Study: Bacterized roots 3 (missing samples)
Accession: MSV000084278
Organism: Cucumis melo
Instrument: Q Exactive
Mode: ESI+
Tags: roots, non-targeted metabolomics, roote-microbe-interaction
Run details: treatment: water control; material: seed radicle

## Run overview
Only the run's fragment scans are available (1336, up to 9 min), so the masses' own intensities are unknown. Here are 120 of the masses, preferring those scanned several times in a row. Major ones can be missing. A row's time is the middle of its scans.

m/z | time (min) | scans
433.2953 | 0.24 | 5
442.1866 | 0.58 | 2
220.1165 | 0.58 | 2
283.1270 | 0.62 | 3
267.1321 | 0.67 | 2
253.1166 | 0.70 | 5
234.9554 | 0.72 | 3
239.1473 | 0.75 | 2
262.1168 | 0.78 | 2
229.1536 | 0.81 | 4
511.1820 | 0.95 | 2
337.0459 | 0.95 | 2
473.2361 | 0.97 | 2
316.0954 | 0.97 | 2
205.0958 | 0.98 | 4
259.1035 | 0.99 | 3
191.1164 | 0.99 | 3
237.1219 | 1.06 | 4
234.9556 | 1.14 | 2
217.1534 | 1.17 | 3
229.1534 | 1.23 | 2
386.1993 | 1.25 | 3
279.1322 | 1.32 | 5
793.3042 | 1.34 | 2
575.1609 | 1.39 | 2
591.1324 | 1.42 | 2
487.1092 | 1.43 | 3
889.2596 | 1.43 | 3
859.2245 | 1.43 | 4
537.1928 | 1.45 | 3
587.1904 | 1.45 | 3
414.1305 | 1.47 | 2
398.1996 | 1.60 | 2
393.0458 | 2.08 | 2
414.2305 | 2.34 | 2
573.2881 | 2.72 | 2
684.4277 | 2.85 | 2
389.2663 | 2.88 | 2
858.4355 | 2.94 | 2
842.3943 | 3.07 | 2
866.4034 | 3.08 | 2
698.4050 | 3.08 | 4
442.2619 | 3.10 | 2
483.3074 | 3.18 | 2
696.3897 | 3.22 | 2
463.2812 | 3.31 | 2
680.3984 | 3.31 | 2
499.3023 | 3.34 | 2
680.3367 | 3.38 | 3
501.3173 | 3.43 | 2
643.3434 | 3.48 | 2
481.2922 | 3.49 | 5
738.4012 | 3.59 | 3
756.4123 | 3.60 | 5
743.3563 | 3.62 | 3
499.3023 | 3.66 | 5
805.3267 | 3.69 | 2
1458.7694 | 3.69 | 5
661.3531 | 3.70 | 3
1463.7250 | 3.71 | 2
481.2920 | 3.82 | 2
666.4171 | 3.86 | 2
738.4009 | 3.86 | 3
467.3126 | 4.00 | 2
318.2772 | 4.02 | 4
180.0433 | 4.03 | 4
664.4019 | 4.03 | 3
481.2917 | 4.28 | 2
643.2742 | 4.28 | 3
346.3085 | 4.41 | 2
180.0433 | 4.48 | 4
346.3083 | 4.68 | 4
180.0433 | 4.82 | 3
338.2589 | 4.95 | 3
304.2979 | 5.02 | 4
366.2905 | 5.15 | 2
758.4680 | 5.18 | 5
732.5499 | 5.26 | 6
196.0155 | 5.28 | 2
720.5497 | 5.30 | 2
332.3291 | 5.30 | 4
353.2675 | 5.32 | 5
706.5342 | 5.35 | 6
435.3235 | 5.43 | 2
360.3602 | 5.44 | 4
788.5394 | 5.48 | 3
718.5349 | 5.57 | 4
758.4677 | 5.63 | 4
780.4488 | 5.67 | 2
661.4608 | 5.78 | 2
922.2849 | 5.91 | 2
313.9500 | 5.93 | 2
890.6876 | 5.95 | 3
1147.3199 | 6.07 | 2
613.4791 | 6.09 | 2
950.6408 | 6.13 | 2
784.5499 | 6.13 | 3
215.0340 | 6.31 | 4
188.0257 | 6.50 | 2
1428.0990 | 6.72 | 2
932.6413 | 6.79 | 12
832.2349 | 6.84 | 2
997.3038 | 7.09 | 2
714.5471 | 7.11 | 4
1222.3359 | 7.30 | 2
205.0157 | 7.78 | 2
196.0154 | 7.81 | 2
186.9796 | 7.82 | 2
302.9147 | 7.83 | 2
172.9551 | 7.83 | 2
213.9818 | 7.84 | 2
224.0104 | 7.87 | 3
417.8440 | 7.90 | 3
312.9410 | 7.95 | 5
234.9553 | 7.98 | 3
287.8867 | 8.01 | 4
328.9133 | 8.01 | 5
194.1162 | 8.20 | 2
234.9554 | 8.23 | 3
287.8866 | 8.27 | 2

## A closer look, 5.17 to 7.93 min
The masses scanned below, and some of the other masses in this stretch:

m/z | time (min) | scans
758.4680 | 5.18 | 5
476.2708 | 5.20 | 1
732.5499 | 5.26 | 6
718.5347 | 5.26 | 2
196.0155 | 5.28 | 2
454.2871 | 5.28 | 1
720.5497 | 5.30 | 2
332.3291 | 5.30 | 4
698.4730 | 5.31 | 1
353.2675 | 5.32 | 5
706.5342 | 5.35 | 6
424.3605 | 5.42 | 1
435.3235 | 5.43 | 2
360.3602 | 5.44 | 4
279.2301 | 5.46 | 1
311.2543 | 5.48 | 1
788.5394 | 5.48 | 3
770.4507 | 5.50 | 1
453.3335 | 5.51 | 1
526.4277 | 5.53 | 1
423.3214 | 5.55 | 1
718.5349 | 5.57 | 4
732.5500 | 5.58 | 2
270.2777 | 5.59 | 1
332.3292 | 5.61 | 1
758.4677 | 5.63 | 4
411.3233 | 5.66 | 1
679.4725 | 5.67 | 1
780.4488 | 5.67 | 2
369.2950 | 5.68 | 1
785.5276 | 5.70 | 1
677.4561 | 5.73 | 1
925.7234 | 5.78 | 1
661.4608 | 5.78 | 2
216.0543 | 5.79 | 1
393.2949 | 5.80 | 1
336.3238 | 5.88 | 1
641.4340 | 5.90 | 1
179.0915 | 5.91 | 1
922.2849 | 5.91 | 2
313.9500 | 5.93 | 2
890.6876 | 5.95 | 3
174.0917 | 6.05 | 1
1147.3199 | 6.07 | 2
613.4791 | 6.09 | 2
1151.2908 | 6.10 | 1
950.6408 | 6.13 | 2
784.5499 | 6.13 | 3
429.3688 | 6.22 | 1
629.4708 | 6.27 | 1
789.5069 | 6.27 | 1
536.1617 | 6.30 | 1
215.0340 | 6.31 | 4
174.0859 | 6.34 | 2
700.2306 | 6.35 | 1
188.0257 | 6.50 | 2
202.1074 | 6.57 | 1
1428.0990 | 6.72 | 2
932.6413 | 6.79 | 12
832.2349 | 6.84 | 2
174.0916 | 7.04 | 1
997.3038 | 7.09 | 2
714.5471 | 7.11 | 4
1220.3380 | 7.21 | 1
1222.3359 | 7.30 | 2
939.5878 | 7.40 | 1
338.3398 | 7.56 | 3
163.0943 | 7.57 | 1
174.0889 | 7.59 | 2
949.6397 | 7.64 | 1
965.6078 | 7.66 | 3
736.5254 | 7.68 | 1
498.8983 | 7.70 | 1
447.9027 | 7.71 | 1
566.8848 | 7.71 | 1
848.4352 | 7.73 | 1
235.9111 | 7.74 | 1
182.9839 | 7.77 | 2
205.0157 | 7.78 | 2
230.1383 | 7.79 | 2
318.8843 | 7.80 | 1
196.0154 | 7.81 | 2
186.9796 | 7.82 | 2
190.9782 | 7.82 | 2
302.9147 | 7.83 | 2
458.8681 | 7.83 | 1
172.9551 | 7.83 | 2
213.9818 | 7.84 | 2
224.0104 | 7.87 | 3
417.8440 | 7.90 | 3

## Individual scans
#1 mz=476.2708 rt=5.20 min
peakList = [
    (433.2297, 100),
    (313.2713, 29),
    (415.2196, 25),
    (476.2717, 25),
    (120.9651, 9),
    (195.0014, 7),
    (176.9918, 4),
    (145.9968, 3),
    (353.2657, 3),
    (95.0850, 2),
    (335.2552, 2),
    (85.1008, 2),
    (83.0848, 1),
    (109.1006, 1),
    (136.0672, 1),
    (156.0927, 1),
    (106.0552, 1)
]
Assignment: [M+Na]+ of LPE 16:0, C21H44NO7P; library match, given at the level the spectrum supports. The spectrum gives chain length, not branching or attachment site.
Fragment ions: 85.1008: C6H13+ | 95.0850: C7H11+ | 145.9968: C2H6NNaO3P+ | 176.9918: C3H7NaO5P+ | 195.0014: C3H9NaO6P+ | 313.2713: C19H37O3+ | 415.2196: C19H37NaO6P+ | 433.2297: C19H39NaO7P+ | 476.2717: C21H44NNaO7P+ precursor

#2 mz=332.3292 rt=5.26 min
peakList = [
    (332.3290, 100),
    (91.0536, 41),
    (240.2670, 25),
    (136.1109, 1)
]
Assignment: Tentatively Benzyl-dimethyl-tetradecylammonium, CCCCCCCCCCCCCC[N+](C)(C)Cc1ccccc1 or a related isomer (C23H42N, [M]+). Confidence 0.61.
Fragment ions: 91.0536: C7H7+ | 240.2670: C16H34N+ | 332.3290: C23H42N+ precursor

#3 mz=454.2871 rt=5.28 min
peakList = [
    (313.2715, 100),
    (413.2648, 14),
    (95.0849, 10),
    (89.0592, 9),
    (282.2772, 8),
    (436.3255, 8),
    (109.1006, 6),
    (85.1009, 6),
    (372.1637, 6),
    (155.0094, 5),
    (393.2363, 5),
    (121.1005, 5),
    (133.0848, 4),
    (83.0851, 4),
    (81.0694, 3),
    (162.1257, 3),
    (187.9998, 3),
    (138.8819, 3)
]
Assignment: Comes out with scan 1, and together they fit one molecule, C21H44NO7P, as [M+Na]+ there and [M+H]+ here. From this scan alone: By mass alone: 109.1006 C8H13+, 95.0849 C7H11+, 89.0592 C4H9O2+, 85.1009 C6H13+.

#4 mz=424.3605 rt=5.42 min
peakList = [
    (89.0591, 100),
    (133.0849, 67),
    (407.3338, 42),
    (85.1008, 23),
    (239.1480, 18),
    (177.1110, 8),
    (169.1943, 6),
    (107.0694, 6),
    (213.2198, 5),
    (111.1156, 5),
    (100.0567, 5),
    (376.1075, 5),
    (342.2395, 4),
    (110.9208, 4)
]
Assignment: Likely Laureth-5, CCCCCCCCCCCCOCCOCCOCCOCCOCCO or a close isomer (C22H46O6, [M+NH4]+). Confidence 0.81.
Fragment ions: 85.1008: C6H13+ | 107.0694: C4H11O3+ | 111.1156: C8H15+ | 169.1943: C12H25+ | 213.2198: C14H29O+ | 239.1480: C10H23O6+ | 407.3338: C22H47O6+

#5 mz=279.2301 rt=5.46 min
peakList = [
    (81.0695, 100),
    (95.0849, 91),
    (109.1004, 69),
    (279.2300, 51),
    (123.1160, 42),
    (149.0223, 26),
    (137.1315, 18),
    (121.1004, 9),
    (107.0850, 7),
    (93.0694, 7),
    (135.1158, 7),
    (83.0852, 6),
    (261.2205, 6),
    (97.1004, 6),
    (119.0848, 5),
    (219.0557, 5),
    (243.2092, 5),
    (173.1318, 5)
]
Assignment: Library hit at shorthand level: FA 18:3 | C18H30O2 | [M+H]+. Double-bond position and branching are not determined.
Fragment ions: 81.0695: C6H9+ | 83.0852: C6H11+ | 93.0694: C7H9+ | 95.0849: C7H11+ | 97.1004: C7H13+ | 107.0850: C8H11+ | 109.1004: C8H13+ | 119.0848: C9H11+ | 121.1004: C9H13+ | 123.1160: C9H15+ | 135.1158: C10H15+ | 137.1315: C10H17+ | 243.2092: C18H27+ | 261.2205: C18H29O+ | 279.2300: C18H31O2+ precursor

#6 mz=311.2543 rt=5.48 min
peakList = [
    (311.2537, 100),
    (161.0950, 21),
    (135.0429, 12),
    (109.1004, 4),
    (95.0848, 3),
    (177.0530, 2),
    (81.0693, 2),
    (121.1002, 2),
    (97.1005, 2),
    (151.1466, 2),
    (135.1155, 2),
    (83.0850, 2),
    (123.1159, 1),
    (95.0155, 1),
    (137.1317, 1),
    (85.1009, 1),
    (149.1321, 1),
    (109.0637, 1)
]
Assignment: By mass alone: 109.1004 C8H13+, 109.0637 C7H9O+, 97.1005 C7H13+, 95.0848 C7H11+, 85.1009 C6H13+, 83.0850 C6H11+, 81.0693 C6H9+.

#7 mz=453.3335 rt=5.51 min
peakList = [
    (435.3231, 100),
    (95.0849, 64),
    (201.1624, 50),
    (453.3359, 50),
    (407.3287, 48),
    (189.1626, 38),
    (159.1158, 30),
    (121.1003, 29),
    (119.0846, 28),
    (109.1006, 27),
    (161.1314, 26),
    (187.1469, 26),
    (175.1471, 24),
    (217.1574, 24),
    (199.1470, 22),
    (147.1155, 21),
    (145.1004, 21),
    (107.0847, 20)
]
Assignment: Composition C30H45O3+; not identified further. Confidence 1.00.
Fragment ions: 95.0849: C7H11+ | 107.0847: C8H11+ | 109.1006: C8H13+ | 119.0846: C9H11+ | 121.1003: C9H13+ | 145.1004: C11H13+ | 147.1155: C11H15+ | 159.1158: C12H15+ | 161.1314: C12H17+ | 175.1471: C13H19+ | 187.1469: C14H19+ | 189.1626: C14H21+ | 199.1470: C15H19+ | 201.1624: C15H21+ | 217.1574: C15H21O+ | 407.3287: C29H43O+ | 435.3231: C30H43O2+ | 453.3359: C30H45O3+ precursor

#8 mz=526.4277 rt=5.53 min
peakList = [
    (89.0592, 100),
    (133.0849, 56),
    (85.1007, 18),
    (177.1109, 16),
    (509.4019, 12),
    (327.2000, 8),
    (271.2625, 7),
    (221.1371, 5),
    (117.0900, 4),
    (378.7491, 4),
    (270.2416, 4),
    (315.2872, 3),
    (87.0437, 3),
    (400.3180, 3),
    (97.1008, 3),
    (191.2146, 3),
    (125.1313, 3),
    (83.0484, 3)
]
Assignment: C27H60NO8+; most likely C27H56O8 as [M+NH4]+. No structure assigned. Confidence 0.95.
Fragment ions: 85.1007: C6H13+ | 117.0900: C6H13O2+ | 327.2000: C14H31O8+ | 509.4019: C27H57O8+
Candidates for C27H56O8 [M+NH4]+, with the chance of each: 0.19 CCCCCCCCCCCCCOCCOCCOCCOCCOCCOCCOCCO | 0.10 CCCCCCCCCCCC(C)OCCOCCOCCOCCOCCOCCOCCO (in silico) | 0.71 something else

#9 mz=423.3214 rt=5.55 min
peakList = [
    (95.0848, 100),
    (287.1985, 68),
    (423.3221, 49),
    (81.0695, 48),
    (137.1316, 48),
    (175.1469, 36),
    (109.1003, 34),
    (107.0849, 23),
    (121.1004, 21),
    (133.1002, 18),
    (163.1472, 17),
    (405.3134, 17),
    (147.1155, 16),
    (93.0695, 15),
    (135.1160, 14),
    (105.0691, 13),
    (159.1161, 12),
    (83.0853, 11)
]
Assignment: Tentative composition C29H43O2+. Confidence 0.78.
Fragment ions: 81.0695: C6H9+ | 83.0853: C6H11+ | 93.0695: C7H9+ | 95.0848: C7H11+ | 105.0691: C8H9+ | 107.0849: C8H11+ | 109.1003: C8H13+ | 121.1004: C9H13+ | 133.1002: C10H13+ | 135.1160: C10H15+ | 137.1316: C10H17+ | 147.1155: C11H15+ | 159.1161: C12H15+ | 163.1472: C12H19+ | 175.1469: C13H19+ | 287.1985: C19H27O2+ | 405.3134: C29H41O+ | 423.3221: C29H43O2+ precursor

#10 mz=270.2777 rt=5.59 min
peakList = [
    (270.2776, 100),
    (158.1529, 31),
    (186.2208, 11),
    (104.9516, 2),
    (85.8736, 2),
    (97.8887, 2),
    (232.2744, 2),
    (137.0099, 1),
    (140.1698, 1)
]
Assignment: Composition C17H36NO+; not identified further. Confidence 0.97.
Fragment ions: 158.1529: C9H20NO+ | 186.2208: C12H28N+ | 270.2776: C17H36NO+ precursor

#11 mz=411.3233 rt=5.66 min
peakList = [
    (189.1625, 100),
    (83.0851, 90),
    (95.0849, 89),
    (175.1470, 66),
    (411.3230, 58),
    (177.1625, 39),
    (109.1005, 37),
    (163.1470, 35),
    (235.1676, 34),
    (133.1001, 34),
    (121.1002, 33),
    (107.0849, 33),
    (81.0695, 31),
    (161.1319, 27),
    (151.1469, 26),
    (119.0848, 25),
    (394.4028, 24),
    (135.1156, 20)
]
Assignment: Composition C28H43O2+; not identified further. Confidence 1.00.
Fragment ions: 81.0695: C6H9+ | 83.0851: C6H11+ | 95.0849: C7H11+ | 107.0849: C8H11+ | 109.1005: C8H13+ | 119.0848: C9H11+ | 121.1002: C9H13+ | 133.1001: C10H13+ | 135.1156: C10H15+ | 151.1469: C11H19+ | 161.1319: C12H17+ | 163.1470: C12H19+ | 175.1470: C13H19+ | 177.1625: C13H21+ | 189.1625: C14H21+ | 235.1676: C15H23O2+ | 411.3230: C28H43O2+ precursor
Candidates for C28H44O3 [M+H-H2O]+, with the chance of each: 0.06 CC1CCCC2(C(=O)O)CCC3(C)C(=CCC4C5(C)CCC(O)C(C)C5CCC43C)C12 | 0.04 CC1CCC2(C(=O)O)CCC3(C)C(=CCC4C5(C)CCC(O)CC5CCC43C)C2C1C | 0.90 something else

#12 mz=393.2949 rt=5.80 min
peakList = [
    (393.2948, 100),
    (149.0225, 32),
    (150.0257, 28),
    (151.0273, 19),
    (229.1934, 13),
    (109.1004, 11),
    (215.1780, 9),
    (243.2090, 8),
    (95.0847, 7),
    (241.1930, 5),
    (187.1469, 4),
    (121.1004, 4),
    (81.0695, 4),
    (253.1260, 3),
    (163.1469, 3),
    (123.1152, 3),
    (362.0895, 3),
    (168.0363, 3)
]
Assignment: By mass alone: 163.1469 C12H19+, 121.1004 C9H13+, 109.1004 C8H13+, 95.0847 C7H11+, 81.0695 C6H9+.

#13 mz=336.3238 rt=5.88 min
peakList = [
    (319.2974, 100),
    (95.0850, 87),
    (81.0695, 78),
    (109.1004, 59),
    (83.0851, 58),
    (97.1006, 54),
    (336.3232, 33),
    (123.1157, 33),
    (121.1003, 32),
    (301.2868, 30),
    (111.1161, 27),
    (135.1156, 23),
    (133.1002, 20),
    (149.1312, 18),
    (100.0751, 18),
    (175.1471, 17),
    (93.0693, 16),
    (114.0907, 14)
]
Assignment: C22H42NO+; most likely C22H41NO as [M+H]+. No structure assigned. Confidence 0.95.
Fragment ions: 81.0695: C6H9+ | 83.0851: C6H11+ | 93.0693: C7H9+ | 95.0850: C7H11+ | 97.1006: C7H13+ | 100.0751: C5H10NO+ | 109.1004: C8H13+ | 111.1161: C8H15+ | 114.0907: C6H12NO+ | 121.1003: C9H13+ | 123.1157: C9H15+ | 133.1002: C10H13+ | 135.1156: C10H15+ | 149.1312: C11H17+ | 175.1471: C13H19+ | 301.2868: C22H37+ | 319.2974: C22H39O+ | 336.3232: C22H42NO+ precursor

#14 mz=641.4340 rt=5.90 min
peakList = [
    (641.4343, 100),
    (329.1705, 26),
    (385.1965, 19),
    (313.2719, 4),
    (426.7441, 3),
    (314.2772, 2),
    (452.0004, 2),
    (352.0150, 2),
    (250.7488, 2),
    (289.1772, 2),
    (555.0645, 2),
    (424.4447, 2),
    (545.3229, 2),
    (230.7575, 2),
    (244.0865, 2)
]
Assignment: Tentative composition C37H62NaO7+. This ion alone may not settle the call. Confidence 0.68.
Fragment ions: 289.1772: C18H25O3+ | 313.2719: C19H37O3+ | 329.1705: C18H26NaO4+ | 385.1965: C21H30NaO5+ | 641.4343: C37H62NaO7+ precursor

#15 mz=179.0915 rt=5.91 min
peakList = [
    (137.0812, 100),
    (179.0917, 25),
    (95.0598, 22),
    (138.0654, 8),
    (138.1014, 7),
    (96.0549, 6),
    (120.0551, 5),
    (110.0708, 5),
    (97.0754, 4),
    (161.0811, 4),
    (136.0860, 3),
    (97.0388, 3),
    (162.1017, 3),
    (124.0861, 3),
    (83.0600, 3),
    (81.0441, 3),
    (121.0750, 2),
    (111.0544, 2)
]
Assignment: Composition C8H11N4O+; not identified further. Confidence 1.00.
Fragment ions: 95.0598: C5H7N2+ | 96.0549: C4H6N3+ | 110.0708: C5H8N3+ | 120.0551: C6H6N3+ | 137.0812: C6H9N4+ | 138.0654: C6H8N3O+ | 179.0917: C8H11N4O+ precursor

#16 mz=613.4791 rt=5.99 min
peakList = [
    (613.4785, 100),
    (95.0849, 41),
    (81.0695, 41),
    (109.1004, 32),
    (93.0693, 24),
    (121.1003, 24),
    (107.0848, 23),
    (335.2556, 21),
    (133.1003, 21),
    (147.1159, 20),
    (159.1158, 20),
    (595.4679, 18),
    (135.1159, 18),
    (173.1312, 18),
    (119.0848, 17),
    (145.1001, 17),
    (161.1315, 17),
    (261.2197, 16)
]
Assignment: Composition C39H65O5+; not identified further. Confidence 1.00.
Fragment ions: 81.0695: C6H9+ | 93.0693: C7H9+ | 95.0849: C7H11+ | 107.0848: C8H11+ | 109.1004: C8H13+ | 119.0848: C9H11+ | 121.1003: C9H13+ | 133.1003: C10H13+ | 135.1159: C10H15+ | 145.1001: C11H13+ | 147.1159: C11H15+ | 159.1158: C12H15+ | 161.1315: C12H17+ | 173.1312: C13H17+ | 261.2197: C18H29O+ | 335.2556: C21H35O3+ | 595.4679: C39H63O4+ | 613.4785: C39H65O5+ precursor

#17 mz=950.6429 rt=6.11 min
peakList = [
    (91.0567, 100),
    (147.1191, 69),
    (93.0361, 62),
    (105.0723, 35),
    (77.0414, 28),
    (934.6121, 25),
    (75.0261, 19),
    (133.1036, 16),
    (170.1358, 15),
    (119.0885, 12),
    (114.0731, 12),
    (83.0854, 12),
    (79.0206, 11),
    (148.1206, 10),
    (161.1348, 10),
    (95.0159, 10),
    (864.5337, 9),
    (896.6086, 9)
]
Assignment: By mass alone: 83.0854 C6H11+.

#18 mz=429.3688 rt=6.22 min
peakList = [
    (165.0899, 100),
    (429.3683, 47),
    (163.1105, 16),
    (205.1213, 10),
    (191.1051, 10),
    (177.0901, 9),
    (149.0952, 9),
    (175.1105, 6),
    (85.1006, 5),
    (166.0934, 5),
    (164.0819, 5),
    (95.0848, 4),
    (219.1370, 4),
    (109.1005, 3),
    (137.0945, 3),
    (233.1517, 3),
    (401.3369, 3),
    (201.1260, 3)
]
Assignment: Composition C29H49O2+; not identified further. Confidence 0.99. Class: Prenol lipids.
Fragment ions: 85.1006: C6H13+ | 95.0848: C7H11+ | 149.0952: C10H13O+ | 163.1105: C11H15O+ | 165.0899: C10H13O2+ | 175.1105: C12H15O+ | 177.0901: C11H13O2+ | 191.1051: C12H15O2+ | 205.1213: C13H17O2+ | 219.1370: C14H19O2+ | 429.3683: C29H49O2+ precursor
Candidates, with the chance of each: 0.12 Cc1c(C)c2c(c(C)c1O)C=CC(C)(CCCC(C)CCCC(C)CCCC(C)C)O2 as [M+H]+ | 0.09 Tocopherylquinone, CC1=C(C)C(=O)C(CCC(C)(O)CCCC(C)CCCC(C)CCCC(C)C)=C(C)C1=O as [M+H-H2O]+ | 0.04 Cc1c(C)c2c(c(C)c1O)CCC(C)(CCCC(C)CCCC(C)CCCC(C)(C)O)O2 as [M+H-H2O]+ | 0.03 13-hydroxy-alpha-tocopherol, Cc1c(C)c2c(c(C)c1O)CCC(C)(CCCC(C)CCCC(C)CCCC(C)CO)O2 as [M+H-H2O]+ | 0.72 something else

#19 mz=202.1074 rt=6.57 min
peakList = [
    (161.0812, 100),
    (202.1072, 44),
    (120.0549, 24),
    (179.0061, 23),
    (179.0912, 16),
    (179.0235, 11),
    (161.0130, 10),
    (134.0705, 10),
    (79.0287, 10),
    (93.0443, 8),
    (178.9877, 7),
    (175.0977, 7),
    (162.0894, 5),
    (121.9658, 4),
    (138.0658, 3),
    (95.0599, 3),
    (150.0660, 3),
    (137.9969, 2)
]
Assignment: Composition C10H12N5+; not identified further. Confidence 1.00.
Fragment ions: 79.0287: C4H3N2+ | 93.0443: C5H5N2+ | 120.0549: C6H6N3+ | 134.0705: C7H8N3+ | 161.0812: C8H9N4+ | 202.1072: C10H12N5+ precursor

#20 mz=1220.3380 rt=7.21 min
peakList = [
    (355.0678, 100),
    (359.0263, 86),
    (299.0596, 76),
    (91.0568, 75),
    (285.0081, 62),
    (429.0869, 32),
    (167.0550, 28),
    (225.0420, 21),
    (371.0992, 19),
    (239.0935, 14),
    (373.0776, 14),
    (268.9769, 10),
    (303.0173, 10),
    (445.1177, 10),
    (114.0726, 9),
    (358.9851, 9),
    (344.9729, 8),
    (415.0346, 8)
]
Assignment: Reads as siloxane background ion. Confidence 0.95.

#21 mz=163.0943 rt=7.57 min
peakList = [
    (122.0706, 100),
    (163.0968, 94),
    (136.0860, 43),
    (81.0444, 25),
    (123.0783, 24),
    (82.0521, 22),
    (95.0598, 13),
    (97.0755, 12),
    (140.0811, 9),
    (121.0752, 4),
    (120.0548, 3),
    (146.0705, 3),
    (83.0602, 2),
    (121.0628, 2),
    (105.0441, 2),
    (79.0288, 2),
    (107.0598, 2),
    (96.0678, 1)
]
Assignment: By mass alone: 97.0755 C5H9N2+, 95.0598 C5H7N2+, 81.0444 C4H5N2+.

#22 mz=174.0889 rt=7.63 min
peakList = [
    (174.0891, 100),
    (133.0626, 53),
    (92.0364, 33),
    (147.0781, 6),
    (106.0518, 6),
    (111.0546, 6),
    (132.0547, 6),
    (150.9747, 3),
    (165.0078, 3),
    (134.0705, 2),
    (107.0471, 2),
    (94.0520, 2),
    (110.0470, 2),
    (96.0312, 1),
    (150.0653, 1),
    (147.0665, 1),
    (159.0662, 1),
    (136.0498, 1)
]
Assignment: Mass differences fit HCN to 147.0781. By mass alone: 132.0547 C7H6N3+.

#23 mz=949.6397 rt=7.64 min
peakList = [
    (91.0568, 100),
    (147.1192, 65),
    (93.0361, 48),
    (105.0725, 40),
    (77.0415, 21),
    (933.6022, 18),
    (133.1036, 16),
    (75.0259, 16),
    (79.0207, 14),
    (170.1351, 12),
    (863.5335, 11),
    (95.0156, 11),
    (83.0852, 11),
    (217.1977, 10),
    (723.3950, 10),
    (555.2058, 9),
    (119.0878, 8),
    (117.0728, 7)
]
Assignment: By mass alone: 83.0852 C6H11+.

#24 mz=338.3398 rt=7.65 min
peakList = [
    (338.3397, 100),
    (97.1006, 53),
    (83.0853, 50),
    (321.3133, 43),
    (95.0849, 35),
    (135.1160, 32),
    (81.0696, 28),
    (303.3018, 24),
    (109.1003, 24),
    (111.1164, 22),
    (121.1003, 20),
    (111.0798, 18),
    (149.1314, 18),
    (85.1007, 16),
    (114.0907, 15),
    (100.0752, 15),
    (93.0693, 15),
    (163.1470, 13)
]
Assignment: C22H44NO+; most likely C22H43NO as [M+H]+. No structure assigned. Confidence 0.97. Class: Fatty Acyls.
Fragment ions: 81.0696: C6H9+ | 83.0853: C6H11+ | 85.1007: C6H13+ | 93.0693: C7H9+ | 95.0849: C7H11+ | 97.1006: C7H13+ | 100.0752: C5H10NO+ | 109.1003: C8H13+ | 111.0798: C7H11O+ | 111.1164: C8H15+ | 114.0907: C6H12NO+ | 121.1003: C9H13+ | 135.1160: C10H15+ | 149.1314: C11H17+ | 163.1470: C12H19+ | 303.3018: C22H39+ | 321.3133: C22H41O+ | 338.3397: C22H44NO+ precursor

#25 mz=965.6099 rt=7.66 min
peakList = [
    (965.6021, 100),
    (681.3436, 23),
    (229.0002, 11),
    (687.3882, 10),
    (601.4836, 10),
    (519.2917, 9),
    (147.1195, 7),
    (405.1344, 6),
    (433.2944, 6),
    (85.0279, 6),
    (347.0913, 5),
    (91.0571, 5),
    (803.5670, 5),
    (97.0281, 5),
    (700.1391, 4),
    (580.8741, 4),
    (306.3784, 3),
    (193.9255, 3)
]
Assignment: By mass alone: 97.0281 C5H5O2+, 85.0279 C4H5O2+.

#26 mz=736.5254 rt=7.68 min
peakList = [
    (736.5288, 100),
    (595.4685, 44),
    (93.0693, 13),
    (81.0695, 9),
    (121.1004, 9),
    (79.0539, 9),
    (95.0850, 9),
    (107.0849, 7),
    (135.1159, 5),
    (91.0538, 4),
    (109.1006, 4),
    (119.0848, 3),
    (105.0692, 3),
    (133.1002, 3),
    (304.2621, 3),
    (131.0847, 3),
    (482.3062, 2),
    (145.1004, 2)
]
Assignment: By mass alone: 135.1159 C10H15+, 133.1002 C10H13+, 131.0847 C10H11+, 121.1004 C9H13+, 119.0848 C9H11+, 109.1006 C8H13+, 107.0849 C8H11+, 105.0692 C8H9+, 95.0850 C7H11+, 93.0693 C7H9+, 91.0538 C7H7+, 81.0695 C6H9+, 79.0539 C6H7+. Candidate ion formulas, none certain: C49H70NO4+ 0.50; C42H75NO7P+ 0.14.

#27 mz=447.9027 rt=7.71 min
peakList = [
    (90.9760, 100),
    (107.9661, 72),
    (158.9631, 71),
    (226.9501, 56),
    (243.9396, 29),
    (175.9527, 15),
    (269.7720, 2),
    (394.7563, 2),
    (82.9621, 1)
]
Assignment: Reads as inorganic or metal-containing ion. Confidence 0.80.

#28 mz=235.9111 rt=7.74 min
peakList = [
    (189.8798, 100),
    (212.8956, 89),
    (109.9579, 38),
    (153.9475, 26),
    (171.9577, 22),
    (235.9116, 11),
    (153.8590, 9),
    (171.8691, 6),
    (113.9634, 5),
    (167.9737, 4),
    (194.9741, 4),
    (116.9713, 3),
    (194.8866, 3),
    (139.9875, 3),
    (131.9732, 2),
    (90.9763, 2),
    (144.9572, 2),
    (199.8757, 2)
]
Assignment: Reads as inorganic or metal-containing ion. Confidence 0.80.

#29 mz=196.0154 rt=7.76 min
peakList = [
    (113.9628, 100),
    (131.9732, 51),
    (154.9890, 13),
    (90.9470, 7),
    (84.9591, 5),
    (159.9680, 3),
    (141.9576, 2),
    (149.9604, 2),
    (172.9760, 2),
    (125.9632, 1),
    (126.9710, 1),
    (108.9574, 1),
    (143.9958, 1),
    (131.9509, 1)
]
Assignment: Reads as inorganic or metal-containing ion. Confidence 0.80.

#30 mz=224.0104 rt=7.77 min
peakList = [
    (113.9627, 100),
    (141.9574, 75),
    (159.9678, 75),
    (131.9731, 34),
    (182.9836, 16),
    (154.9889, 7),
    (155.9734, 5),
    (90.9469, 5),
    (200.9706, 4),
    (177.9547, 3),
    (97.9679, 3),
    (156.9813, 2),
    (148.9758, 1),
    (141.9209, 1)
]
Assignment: Reads as inorganic or metal-containing ion. Confidence 0.80.

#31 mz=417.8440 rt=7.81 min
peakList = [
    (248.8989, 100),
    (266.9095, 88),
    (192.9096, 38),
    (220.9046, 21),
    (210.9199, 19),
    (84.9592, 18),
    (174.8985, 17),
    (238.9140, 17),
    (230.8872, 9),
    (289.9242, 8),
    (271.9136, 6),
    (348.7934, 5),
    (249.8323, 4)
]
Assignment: Reads as inorganic or metal-containing ion. Confidence 0.80.

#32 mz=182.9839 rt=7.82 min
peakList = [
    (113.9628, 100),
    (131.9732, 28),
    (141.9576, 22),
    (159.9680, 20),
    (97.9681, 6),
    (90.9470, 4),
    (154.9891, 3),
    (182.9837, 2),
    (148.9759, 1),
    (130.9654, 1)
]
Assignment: Reads as inorganic or metal-containing ion. Confidence 0.80.

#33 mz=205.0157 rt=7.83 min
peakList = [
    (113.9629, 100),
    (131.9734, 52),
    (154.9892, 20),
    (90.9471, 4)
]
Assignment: Reads as inorganic or metal-containing ion. Confidence 0.80.

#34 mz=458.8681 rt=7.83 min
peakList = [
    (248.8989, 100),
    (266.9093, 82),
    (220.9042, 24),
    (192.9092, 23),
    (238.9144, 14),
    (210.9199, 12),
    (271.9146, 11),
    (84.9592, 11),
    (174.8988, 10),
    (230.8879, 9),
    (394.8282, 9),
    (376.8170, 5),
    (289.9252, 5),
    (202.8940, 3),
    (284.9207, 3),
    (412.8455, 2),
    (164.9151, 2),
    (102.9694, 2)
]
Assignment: Reads as inorganic or metal-containing ion. Confidence 0.80.

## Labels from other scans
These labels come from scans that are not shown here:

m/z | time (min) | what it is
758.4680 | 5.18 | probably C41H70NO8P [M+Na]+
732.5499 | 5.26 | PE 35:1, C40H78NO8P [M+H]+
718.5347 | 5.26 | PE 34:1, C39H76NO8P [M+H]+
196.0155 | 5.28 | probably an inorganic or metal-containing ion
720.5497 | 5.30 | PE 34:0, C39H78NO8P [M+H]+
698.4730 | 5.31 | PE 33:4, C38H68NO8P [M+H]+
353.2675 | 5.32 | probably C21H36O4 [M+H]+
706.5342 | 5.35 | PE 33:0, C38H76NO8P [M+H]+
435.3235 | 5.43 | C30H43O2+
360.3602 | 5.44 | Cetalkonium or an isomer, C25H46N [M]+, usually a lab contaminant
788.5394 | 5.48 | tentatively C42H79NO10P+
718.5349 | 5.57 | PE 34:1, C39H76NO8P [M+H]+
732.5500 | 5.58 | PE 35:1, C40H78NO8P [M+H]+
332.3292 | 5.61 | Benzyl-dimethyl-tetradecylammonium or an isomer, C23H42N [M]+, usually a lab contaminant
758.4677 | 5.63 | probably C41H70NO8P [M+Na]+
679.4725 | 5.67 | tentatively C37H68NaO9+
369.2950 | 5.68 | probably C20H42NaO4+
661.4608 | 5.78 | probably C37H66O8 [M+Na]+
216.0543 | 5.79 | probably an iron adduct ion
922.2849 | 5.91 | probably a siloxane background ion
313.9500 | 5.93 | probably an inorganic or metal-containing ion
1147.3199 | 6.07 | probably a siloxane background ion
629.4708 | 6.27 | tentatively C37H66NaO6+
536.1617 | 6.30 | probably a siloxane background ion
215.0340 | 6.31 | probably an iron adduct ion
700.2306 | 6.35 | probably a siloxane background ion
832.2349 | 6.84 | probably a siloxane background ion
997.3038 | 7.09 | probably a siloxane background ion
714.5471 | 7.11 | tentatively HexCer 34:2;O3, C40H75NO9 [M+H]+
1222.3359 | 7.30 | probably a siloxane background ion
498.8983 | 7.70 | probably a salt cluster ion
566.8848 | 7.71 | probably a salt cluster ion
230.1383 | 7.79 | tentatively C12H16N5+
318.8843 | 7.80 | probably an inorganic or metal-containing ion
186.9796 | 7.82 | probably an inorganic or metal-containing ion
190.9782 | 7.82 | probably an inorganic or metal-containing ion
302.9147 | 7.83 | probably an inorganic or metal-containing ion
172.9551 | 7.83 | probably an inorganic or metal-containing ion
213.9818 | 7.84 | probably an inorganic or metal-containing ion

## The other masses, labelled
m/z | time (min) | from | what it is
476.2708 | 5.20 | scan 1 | putatively LPE 16:0, C21H44NO7P [M+Na]+
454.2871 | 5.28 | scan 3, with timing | probably [M+H]+ of the molecule that gives 476.2708 (putatively LPE 16:0)
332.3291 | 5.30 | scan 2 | tentatively Benzyl-dimethyl-tetradecylammonium or an isomer, C23H42N [M]+, usually a lab contaminant
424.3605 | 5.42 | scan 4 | likely Laureth-5 or an isomer, C22H46O6 [M+NH4]+, usually a lab contaminant
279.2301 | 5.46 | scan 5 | putatively FA 18:3, C18H30O2 [M+H]+
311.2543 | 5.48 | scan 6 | unknown
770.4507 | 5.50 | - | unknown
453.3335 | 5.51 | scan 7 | C30H45O3+
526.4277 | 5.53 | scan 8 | probably C27H56O8 [M+NH4]+
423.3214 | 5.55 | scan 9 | tentatively C29H43O2+
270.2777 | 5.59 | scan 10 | C17H36NO+
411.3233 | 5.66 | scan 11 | C28H43O2+
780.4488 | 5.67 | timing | probably [M+2Na-H]+ of the molecule that gives 758.4677 (C41H70NO8P)
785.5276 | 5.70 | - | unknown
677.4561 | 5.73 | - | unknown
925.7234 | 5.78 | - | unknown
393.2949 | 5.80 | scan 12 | unknown
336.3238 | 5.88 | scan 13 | probably C22H41NO [M+H]+
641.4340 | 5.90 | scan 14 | tentatively C37H62NaO7+
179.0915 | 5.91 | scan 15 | C8H11N4O+
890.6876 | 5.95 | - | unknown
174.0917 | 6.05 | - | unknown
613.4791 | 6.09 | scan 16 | C39H65O5+
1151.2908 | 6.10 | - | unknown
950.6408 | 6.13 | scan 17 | unknown
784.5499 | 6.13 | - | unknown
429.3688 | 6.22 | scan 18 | C29H49O2+
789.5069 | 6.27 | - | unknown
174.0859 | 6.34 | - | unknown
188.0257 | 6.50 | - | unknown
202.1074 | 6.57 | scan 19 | C10H12N5+
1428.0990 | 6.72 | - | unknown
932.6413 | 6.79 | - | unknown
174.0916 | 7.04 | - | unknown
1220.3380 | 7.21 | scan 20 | probably a siloxane background ion
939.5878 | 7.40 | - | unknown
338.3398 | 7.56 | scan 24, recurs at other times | probably C22H43NO [M+H]+ (perhaps background, or a peak's tail)
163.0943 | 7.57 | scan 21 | unknown
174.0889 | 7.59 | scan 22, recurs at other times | unknown (perhaps background, or a peak's tail)
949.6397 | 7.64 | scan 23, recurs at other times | unknown (perhaps background, or a peak's tail)
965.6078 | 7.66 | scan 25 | unknown
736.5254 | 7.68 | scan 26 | unknown
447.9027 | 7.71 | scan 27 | probably an inorganic or metal-containing ion
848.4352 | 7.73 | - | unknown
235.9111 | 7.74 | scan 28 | probably an inorganic or metal-containing ion
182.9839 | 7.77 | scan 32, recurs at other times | probably an inorganic or metal-containing ion (perhaps background, or a peak's tail)
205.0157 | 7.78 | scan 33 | probably an inorganic or metal-containing ion
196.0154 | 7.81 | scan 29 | probably an inorganic or metal-containing ion
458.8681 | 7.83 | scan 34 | probably an inorganic or metal-containing ion
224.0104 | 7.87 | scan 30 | probably an inorganic or metal-containing ion
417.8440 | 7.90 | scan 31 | probably an inorganic or metal-containing ion

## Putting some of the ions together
- At 5.20 min, 2 masses probably come from one molecule, putatively LPE 16:0 (C21H44NO7P): 476.2708 [M+Na]+ and 454.2871 [M+H]+.
- At 5.63 min, 2 masses probably come from one molecule, C41H70NO8P: 758.4677 [M+Na]+ and 780.4488 [M+2Na-H]+.